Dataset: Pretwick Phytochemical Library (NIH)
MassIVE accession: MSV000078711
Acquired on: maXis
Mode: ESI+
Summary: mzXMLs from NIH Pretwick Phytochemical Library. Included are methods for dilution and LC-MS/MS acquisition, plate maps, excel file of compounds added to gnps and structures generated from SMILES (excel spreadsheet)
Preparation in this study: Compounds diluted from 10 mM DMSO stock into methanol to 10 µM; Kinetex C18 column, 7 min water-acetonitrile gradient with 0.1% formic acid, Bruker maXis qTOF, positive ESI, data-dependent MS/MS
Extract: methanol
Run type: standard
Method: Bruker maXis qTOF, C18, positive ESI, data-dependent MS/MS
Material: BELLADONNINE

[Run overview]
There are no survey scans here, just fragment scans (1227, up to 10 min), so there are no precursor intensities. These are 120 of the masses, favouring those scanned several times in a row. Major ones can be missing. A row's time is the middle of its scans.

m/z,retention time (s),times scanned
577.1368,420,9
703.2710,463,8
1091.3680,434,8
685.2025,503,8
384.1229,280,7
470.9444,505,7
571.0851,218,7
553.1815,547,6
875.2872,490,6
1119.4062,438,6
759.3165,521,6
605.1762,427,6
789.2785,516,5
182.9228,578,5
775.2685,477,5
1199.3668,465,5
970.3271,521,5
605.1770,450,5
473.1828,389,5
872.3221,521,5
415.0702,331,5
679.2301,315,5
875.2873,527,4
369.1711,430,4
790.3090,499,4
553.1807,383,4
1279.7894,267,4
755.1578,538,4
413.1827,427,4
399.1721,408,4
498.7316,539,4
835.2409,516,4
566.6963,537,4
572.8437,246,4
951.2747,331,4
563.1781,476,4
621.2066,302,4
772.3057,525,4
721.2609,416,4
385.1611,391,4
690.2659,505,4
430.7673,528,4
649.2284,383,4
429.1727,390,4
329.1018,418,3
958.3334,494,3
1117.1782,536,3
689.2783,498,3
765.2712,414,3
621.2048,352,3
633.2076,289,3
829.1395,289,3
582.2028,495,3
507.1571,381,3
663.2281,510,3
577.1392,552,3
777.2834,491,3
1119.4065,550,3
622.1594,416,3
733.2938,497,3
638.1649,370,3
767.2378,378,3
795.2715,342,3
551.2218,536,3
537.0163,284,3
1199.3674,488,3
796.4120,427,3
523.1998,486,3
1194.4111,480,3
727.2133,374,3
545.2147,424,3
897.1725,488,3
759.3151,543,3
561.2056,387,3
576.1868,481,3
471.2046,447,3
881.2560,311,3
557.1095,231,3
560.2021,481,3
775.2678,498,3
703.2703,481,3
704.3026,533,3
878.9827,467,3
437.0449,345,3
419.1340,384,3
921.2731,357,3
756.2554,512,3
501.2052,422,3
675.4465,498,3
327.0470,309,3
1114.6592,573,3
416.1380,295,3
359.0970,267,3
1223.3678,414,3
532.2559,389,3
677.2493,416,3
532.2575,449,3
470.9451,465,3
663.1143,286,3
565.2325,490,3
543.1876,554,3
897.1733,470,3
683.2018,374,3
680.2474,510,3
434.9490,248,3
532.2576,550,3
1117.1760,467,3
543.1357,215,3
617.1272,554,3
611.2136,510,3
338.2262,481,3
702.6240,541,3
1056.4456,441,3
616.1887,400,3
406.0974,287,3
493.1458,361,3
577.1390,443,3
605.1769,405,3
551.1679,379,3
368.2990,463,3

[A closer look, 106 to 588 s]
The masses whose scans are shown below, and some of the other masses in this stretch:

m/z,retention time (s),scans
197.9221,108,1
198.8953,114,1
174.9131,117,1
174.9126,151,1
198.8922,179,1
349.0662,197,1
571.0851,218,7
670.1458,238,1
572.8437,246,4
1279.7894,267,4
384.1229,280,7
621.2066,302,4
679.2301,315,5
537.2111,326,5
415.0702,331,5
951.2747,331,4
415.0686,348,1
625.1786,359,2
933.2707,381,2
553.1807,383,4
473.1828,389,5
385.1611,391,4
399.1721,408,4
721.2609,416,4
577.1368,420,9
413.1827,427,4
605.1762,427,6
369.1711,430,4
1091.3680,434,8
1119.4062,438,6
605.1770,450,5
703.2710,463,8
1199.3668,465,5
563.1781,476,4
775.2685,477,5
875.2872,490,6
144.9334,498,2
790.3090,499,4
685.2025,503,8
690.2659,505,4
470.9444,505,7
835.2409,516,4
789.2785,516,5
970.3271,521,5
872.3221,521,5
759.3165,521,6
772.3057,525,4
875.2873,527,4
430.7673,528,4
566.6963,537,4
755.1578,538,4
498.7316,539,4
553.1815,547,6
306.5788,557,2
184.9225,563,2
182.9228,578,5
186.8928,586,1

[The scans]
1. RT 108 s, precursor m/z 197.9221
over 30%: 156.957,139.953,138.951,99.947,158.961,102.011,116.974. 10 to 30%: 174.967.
Likely inorganic or metal-containing ion. Confidence 0.65.

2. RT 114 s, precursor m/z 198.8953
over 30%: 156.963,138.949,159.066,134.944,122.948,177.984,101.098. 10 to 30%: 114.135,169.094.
Likely inorganic or metal-containing ion. Confidence 0.65.

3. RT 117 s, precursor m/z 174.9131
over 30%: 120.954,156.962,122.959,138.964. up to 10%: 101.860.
Likely inorganic or metal-containing ion. Confidence 0.65.

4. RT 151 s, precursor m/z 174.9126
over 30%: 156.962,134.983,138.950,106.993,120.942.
Likely inorganic or metal-containing ion. Confidence 0.65.

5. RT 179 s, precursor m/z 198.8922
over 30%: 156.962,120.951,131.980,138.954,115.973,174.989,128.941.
Likely inorganic or metal-containing ion. Confidence 0.65.

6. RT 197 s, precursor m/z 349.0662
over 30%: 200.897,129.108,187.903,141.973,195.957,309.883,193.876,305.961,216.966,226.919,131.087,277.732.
Likely inorganic or metal-containing ion. Confidence 0.65.

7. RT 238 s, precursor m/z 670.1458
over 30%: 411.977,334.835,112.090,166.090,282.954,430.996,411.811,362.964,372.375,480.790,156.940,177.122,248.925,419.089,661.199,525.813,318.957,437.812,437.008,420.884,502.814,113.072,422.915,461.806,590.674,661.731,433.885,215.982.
Likely inorganic or metal-containing ion. Confidence 0.65.

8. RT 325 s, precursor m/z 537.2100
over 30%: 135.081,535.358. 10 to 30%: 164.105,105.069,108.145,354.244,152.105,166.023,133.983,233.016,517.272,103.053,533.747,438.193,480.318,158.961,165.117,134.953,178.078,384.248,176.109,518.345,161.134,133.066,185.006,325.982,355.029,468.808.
Tentative composition C29H28F3N4O3+. Confidence 0.54.
Peak formulas, by exact mass: 176.109: C8H15FNO2+ | 105.069: C8H9+ | 103.053: C8H7+

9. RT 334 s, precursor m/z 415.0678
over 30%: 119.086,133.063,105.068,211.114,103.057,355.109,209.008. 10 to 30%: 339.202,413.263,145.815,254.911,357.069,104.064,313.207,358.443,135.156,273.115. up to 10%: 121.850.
Tentative composition C23H21Cl2OS+. This scan alone may not settle the call. Some main peaks are unassigned, so the spectrum may be mixed.

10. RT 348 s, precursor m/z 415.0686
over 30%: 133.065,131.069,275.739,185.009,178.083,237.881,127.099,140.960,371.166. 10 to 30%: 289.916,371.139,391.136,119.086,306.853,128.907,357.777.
Tentative composition C23H21Cl2OS+. This scan alone may not settle the call. Some main peaks are unassigned, so the spectrum may be mixed.

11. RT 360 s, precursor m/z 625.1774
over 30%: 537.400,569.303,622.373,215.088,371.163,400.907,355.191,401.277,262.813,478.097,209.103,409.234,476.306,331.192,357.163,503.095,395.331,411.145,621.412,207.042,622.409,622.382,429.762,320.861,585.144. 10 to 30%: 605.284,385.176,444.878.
Tentative composition C28H33O16+. This scan alone may not settle the call.

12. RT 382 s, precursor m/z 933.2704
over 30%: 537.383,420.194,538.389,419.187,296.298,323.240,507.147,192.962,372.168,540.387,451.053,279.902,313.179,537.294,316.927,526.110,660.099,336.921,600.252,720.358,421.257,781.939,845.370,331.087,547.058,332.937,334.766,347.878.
Tentative composition C43H49O23+.

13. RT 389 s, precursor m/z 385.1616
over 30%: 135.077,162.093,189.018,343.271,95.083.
Tentative composition C20H26NaO6+. Confidence 0.70.
Peak formulas, by exact mass: 135.077: C7H12NaO+

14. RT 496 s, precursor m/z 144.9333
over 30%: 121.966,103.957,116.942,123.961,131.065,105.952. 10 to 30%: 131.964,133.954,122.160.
Likely inorganic or metal-containing ion. Confidence 0.80.

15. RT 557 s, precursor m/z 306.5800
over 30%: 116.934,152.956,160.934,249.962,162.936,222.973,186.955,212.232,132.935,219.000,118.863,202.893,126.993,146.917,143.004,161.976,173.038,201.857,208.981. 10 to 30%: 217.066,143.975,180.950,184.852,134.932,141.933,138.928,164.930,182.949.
Likely inorganic or metal-containing ion. Confidence 0.65.

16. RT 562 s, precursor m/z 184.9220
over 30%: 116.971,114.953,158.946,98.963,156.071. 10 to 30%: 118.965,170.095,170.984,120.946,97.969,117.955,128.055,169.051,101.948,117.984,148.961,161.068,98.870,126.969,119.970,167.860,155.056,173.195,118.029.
Likely inorganic or metal-containing ion. Confidence 0.65.

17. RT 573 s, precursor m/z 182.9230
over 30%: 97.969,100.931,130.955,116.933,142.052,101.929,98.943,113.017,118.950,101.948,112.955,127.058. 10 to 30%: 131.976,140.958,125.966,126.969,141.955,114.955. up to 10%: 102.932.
Likely inorganic or metal-containing ion. Confidence 0.65.

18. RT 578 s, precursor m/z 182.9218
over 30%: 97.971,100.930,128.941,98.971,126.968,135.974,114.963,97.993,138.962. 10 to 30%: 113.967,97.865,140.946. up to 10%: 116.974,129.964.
Likely inorganic or metal-containing ion. Confidence 0.65.

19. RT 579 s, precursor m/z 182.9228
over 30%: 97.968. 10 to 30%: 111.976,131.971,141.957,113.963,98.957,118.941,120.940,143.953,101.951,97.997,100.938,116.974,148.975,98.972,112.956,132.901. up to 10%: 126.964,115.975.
Likely inorganic or metal-containing ion. Confidence 0.65.

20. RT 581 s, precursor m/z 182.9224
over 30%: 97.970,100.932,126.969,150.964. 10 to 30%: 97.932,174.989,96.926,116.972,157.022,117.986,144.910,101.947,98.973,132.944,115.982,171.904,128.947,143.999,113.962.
Likely inorganic or metal-containing ion. Confidence 0.65.

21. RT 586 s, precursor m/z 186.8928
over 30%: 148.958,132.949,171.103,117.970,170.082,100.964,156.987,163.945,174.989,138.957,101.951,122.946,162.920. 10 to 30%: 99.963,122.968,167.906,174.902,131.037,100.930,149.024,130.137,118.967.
Likely inorganic or metal-containing ion. Confidence 0.65.

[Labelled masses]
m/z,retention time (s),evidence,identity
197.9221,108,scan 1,probably an inorganic or metal-containing ion
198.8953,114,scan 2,probably an inorganic or metal-containing ion
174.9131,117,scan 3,probably an inorganic or metal-containing ion
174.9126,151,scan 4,probably an inorganic or metal-containing ion
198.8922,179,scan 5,probably an inorganic or metal-containing ion
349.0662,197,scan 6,probably an inorganic or metal-containing ion
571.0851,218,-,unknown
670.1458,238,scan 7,probably an inorganic or metal-containing ion
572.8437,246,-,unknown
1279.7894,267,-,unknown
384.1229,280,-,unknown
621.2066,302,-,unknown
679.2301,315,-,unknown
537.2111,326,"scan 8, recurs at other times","tentatively C29H28F3N4O3+ (perhaps background, or a peak's tail)"
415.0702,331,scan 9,tentatively C23H21Cl2OS+ (the spectrum may be mixed)
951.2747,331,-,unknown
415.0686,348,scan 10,tentatively C23H21Cl2OS+ (the spectrum may be mixed)
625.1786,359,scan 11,tentatively C28H33O16+
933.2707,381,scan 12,tentatively C43H49O23+
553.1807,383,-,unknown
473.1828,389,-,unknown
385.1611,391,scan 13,tentatively C20H26NaO6+
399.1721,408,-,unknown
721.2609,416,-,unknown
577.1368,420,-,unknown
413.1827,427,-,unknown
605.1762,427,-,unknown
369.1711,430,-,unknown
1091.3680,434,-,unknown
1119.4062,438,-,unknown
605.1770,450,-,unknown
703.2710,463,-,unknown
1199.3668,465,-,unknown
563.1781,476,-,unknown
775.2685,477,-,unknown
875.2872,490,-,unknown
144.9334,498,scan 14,probably an inorganic or metal-containing ion
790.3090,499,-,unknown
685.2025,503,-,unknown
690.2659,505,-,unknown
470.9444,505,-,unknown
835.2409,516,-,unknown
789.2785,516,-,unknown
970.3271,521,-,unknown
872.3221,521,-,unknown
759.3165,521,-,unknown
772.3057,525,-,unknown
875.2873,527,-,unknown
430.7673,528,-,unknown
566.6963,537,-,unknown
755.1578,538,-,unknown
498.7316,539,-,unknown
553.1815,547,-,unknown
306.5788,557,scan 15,probably an inorganic or metal-containing ion
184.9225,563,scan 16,probably an inorganic or metal-containing ion
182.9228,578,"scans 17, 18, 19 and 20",probably an inorganic or metal-containing ion
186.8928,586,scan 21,probably an inorganic or metal-containing ion